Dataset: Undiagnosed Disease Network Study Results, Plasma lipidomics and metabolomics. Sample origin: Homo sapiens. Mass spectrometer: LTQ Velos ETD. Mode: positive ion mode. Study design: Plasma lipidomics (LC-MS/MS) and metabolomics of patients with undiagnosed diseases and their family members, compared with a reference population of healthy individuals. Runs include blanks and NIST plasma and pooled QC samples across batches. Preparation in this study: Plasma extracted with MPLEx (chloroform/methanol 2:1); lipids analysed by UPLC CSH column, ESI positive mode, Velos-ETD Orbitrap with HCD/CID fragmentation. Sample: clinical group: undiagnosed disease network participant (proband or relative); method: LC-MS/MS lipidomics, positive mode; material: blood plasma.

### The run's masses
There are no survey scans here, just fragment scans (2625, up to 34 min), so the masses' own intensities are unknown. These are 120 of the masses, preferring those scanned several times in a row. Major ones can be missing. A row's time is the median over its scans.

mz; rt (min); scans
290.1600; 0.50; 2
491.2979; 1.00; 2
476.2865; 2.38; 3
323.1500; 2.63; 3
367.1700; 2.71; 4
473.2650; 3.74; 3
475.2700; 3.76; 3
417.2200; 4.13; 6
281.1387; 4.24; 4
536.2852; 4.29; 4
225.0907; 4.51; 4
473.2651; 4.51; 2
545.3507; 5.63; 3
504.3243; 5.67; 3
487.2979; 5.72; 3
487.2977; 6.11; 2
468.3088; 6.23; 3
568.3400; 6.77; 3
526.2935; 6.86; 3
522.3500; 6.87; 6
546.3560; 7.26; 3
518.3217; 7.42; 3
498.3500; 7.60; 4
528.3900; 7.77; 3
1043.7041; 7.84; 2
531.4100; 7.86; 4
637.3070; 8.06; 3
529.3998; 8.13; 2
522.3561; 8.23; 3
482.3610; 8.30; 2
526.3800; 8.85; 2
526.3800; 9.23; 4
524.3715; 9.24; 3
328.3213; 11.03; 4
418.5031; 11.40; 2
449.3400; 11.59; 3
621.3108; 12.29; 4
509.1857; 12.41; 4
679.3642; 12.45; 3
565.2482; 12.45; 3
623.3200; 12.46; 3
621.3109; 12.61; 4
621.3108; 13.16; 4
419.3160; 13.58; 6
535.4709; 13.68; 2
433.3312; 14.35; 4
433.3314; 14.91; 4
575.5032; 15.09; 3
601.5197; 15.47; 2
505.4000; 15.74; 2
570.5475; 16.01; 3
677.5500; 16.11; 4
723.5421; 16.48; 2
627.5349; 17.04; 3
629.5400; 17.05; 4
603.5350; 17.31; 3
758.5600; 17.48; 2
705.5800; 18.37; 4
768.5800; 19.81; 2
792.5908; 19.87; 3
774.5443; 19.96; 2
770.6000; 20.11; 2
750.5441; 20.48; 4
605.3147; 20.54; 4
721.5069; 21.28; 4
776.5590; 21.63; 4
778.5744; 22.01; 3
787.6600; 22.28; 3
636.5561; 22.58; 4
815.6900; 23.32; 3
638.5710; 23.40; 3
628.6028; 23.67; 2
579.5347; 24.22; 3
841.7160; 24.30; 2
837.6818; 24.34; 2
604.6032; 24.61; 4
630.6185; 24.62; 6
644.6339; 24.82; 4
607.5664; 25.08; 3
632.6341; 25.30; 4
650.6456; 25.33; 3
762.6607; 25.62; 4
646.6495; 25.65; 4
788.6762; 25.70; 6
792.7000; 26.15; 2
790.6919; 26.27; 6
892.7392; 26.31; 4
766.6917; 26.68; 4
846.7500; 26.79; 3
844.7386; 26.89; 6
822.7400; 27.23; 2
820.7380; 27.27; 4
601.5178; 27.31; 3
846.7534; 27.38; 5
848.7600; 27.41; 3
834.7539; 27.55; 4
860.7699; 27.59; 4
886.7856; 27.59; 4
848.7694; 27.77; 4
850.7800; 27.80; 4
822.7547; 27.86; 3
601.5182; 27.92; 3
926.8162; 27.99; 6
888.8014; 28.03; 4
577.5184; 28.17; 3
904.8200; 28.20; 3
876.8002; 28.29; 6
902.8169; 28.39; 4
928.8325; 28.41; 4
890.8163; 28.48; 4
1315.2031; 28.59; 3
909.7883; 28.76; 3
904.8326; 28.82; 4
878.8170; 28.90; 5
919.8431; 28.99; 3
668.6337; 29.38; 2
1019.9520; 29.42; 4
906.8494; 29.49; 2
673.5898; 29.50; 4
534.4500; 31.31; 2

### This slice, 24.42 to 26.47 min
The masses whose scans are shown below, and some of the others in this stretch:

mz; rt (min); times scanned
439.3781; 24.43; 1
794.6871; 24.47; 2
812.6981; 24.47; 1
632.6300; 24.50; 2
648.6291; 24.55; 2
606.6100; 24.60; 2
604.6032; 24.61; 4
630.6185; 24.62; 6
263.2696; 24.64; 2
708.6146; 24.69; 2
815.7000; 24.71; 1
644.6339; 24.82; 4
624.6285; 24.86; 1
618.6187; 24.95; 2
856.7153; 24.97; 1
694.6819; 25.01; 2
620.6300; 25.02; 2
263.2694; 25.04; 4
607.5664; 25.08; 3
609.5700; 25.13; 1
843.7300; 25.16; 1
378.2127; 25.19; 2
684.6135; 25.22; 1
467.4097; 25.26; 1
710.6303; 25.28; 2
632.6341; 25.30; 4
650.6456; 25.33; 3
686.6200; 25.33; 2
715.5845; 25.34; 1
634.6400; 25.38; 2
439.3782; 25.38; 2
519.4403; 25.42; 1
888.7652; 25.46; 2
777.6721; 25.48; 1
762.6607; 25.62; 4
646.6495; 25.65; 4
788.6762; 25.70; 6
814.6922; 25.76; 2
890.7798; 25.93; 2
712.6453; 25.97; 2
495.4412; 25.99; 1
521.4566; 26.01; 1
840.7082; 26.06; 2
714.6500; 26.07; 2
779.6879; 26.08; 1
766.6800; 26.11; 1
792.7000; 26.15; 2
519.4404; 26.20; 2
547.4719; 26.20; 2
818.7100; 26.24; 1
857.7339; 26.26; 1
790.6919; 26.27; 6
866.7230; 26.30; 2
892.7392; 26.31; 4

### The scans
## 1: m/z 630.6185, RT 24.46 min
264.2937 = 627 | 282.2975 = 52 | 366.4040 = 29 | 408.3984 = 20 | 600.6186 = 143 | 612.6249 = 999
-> Tentative composition C42H80NO2+. This scan alone may not settle the call. Some main peaks are unassigned, so the spectrum may be mixed.

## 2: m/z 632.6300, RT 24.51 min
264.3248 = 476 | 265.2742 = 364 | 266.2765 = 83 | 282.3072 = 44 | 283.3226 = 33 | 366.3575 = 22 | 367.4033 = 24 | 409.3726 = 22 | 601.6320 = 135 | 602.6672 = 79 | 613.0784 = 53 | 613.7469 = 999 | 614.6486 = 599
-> Likely inorganic or metal-containing ion. This scan alone may not settle the call. Estimated probability 0.78.

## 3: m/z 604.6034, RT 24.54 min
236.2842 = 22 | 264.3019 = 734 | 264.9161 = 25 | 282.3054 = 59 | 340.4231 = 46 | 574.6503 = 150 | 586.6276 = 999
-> Tentative composition C40H78NO2+. This scan alone may not settle the call. Some main peaks are unassigned, so the spectrum may be mixed.

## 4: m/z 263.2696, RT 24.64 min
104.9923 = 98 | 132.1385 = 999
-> Tentative composition C14H35N2O2+. Estimated probability 0.74.

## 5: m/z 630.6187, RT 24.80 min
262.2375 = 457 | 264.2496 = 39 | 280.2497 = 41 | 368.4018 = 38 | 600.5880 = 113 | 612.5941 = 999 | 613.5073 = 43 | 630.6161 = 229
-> Tentative composition C42H80NO2+. This scan alone may not settle the call. Some main peaks are unassigned, so the spectrum may be mixed.

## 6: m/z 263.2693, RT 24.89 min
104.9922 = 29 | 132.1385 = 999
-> Tentative composition C14H35N2O2+. Estimated probability 0.74.

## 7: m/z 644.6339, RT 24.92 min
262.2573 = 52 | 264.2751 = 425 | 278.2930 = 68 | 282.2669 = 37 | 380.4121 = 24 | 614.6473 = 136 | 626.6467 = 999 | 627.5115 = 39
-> Ion formula C43H82NO2+; adduct and structure open. This scan alone may not settle the call. Some main peaks are unassigned, so the spectrum may be mixed.

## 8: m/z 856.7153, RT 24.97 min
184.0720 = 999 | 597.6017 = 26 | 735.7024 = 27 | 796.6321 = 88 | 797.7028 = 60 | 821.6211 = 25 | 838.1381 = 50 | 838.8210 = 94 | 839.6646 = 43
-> [M+H]+ of PC O-42:2, C50H98NO7P (rule-based lipid annotation). Only the total of carbons and double bonds is known.

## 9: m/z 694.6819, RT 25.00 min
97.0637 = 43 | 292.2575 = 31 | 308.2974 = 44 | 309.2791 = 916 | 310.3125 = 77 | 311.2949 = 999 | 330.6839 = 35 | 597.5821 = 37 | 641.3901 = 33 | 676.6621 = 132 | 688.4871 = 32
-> Tentative formulas, best first: C43H88N3O3+ 0.48.

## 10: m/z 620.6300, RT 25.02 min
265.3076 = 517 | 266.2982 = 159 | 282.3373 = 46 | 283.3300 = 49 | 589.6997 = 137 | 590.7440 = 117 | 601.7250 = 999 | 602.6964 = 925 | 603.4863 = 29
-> Likely inorganic or metal-containing ion. This scan alone may not settle the call. Estimated probability 0.78.

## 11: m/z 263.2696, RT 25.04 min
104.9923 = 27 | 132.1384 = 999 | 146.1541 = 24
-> Tentative composition C14H35N2O2+. Estimated probability 0.74.

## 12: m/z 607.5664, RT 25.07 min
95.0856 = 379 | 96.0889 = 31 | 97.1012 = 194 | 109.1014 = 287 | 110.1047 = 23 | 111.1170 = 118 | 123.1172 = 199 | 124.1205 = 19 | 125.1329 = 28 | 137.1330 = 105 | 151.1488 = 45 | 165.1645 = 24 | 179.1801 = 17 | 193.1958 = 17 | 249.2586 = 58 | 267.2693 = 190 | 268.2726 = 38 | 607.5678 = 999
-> Peaks explained: 123.1172 C9H15+, 109.1014 C8H13+, 95.0856 C7H11+. Ion formula C39H75O4+; adduct and structure open. Estimated probability 1.00. Class: Glycerolipids.

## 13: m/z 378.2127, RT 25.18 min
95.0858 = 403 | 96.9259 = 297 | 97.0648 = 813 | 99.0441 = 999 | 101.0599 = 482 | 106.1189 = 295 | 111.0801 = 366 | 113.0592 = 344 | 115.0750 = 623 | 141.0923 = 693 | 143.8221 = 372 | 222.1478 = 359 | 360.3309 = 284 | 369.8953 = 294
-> Tentative composition C17H32NO8+. This scan alone may not settle the call. Estimated probability 0.69.
Structure candidates for C17H28O8 [M+NH4]+, most likely first:
CC(=O)OCC1OC(OCCCCC(=O)O)C(C)C(C)C1OC(C)=O, p=18%
CCCC(=O)OCC1OC(OC)C(OC(=O)CCC(=O)O)C(C)C1C, p=3%
CC(=O)OCC1OC(OCCCCC(=O)O)C(OC(C)=O)C(C)C1C, p=3%
other, p=76%

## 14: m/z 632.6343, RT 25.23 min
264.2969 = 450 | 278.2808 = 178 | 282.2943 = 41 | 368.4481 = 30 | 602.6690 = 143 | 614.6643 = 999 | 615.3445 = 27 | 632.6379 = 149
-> Ion formula C42H82NO2+; adduct and structure open. This scan alone may not settle the call. Some main peaks are unassigned, so the spectrum may be mixed.

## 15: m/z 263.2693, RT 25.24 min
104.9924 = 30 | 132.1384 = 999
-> Tentative composition C14H35N2O2+. Estimated probability 0.74.

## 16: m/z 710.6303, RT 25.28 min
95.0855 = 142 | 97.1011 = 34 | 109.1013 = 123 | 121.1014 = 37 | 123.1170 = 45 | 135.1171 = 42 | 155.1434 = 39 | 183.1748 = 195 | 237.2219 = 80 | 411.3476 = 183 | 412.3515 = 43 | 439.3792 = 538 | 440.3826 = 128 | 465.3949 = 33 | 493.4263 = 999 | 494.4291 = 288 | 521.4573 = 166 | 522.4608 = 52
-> Fragment formulas: 493.4263 C31H57O4+, 439.3792 C27H51O4+. Lipid: TG 40:1 (C43H80O6, [M+NH4]+). Only the total of carbons and double bonds is known.

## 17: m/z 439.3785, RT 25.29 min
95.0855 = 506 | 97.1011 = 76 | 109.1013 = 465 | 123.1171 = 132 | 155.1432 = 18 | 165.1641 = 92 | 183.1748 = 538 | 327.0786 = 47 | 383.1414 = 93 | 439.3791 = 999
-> Fragment formulas: 183.1748 C12H23O+, 165.1641 C12H21+, 123.1171 C9H15+, 109.1013 C8H13+, 97.1011 C7H13+, 95.0855 C7H11+. Tentative composition C27H51O4+. Estimated probability 0.80. Class: Glycerolipids. May be an in-source fragment.

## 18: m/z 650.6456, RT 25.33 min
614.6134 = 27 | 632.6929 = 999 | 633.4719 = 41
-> Ion formula C42H84NO3+; adduct and structure open. This scan alone may not settle the call. Some main peaks are unassigned, so the spectrum may be mixed.

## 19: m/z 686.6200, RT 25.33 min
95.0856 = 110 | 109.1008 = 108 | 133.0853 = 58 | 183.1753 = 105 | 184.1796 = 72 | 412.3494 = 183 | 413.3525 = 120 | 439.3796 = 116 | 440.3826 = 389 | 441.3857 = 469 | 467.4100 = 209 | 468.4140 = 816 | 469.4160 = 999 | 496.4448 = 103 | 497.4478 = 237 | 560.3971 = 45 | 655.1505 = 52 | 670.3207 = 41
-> Tentative composition C41H82NO6+. What was isolated is the M+2 isotope of that ion.

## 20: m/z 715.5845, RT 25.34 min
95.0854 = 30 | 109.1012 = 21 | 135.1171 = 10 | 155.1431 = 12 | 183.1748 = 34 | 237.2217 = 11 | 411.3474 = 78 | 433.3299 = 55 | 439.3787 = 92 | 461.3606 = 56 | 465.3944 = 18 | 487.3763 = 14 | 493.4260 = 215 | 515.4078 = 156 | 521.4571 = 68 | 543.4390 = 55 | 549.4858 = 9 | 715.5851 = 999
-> Appears at about the same time as scan 16, and the two masses fit one molecule, C43H80O6, as [M+NH4]+ there and [M+Na]+ here. The ion is then C43H80NaO6+.

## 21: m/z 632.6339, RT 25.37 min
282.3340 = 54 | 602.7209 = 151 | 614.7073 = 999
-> Tentative composition C42H82NO2+. This scan alone may not settle the call. Some main peaks are unassigned, so the spectrum may be mixed.

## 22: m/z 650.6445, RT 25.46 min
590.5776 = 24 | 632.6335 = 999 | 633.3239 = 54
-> [M+H]+ of Cer 42:1;O2, C42H83NO3. Estimated probability 0.98.

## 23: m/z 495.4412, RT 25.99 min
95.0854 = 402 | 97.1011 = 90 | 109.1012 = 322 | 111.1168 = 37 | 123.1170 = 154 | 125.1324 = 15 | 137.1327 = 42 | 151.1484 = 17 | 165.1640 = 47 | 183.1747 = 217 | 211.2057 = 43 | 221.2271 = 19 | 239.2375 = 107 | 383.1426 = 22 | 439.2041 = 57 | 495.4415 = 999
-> Fragment formulas: 239.2375 C16H31O+, 183.1747 C12H23O+, 123.1170 C9H15+, 109.1012 C8H13+, 97.1011 C7H13+, 95.0854 C7H11+. Ion formula C31H59O4+; adduct and structure open. Estimated probability 0.98. Class: Glycerolipids.

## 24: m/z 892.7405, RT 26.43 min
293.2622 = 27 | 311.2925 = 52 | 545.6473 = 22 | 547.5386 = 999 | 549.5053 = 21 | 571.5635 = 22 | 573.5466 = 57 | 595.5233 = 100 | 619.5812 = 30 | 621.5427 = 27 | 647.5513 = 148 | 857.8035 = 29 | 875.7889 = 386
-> Tentative composition C57H98NO6+. This scan alone may not settle the call. Some main peaks are unassigned, so the spectrum may be mixed.

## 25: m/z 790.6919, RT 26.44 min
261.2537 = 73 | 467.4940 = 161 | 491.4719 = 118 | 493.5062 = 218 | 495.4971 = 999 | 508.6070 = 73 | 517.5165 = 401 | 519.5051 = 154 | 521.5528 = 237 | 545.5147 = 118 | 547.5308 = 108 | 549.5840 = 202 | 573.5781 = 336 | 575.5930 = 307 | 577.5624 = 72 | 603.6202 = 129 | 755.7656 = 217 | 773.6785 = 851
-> Ion formula C49H92NO6+; adduct and structure open. This scan alone may not settle the call.

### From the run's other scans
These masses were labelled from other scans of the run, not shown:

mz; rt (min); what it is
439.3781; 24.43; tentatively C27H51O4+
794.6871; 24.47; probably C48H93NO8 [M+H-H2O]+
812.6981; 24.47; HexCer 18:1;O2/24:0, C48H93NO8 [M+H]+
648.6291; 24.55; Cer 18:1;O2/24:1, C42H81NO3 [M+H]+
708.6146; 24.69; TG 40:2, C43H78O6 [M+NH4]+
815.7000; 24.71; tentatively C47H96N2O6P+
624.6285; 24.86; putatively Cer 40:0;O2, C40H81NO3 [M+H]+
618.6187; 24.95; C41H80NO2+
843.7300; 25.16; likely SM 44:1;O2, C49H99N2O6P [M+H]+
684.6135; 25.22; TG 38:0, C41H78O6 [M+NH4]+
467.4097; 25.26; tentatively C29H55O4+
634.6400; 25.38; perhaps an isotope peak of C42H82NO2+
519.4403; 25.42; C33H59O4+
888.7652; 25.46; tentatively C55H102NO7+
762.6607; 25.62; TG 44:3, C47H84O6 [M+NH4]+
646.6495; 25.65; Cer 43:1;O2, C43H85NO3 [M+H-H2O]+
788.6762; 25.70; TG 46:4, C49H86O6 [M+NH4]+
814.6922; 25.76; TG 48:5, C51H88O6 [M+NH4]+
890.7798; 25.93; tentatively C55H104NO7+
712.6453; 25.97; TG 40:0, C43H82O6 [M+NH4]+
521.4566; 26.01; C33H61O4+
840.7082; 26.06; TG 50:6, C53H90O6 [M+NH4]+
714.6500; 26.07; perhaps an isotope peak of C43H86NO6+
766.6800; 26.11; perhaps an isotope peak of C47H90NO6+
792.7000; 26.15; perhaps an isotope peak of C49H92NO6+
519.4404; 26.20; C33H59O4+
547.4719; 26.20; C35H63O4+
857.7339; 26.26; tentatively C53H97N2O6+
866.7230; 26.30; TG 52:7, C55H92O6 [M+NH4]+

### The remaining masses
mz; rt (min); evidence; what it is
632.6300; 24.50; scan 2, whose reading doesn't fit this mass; unassigned
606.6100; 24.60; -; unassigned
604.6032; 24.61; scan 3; tentatively C40H78NO2+ (the spectrum may be mixed)
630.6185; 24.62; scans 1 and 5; tentatively C42H80NO2+ (the spectrum may be mixed)
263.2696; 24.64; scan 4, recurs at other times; tentatively C14H35N2O2+ (perhaps background, or a peak's tail)
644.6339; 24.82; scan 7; probably C43H82NO2+ (the spectrum may be mixed)
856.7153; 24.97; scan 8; PC O-42:2, C50H98NO7P [M+H]+
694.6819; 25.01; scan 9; unassigned
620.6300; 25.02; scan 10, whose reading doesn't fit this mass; unassigned
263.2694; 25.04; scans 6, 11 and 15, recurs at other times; tentatively C14H35N2O2+ (perhaps background, or a peak's tail)
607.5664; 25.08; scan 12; C39H75O4+
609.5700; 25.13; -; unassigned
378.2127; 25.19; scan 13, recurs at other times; tentatively C17H32NO8+ (perhaps background, or a peak's tail)
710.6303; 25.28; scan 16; TG 40:1, C43H80O6 [M+NH4]+
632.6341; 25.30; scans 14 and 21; probably C42H82NO2+ (the spectrum may be mixed)
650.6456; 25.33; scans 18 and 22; Cer 42:1;O2, C42H83NO3 [M+H]+
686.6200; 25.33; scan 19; perhaps an isotope peak of C41H82NO6+
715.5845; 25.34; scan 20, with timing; probably [M+Na]+ of the molecule that gives 710.6303 (TG 40:1)
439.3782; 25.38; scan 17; tentatively C27H51O4+
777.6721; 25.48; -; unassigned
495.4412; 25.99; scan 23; C31H59O4+
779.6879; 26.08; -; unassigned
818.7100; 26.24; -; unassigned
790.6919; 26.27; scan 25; probably C49H92NO6+
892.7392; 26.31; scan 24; tentatively C57H98NO6+ (the spectrum may be mixed)

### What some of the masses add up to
- At 25.28 min, 2 masses probably come from one molecule, TG 40:1 (C43H80O6): 710.6303 [M+NH4]+ and 715.5845 [M+Na]+.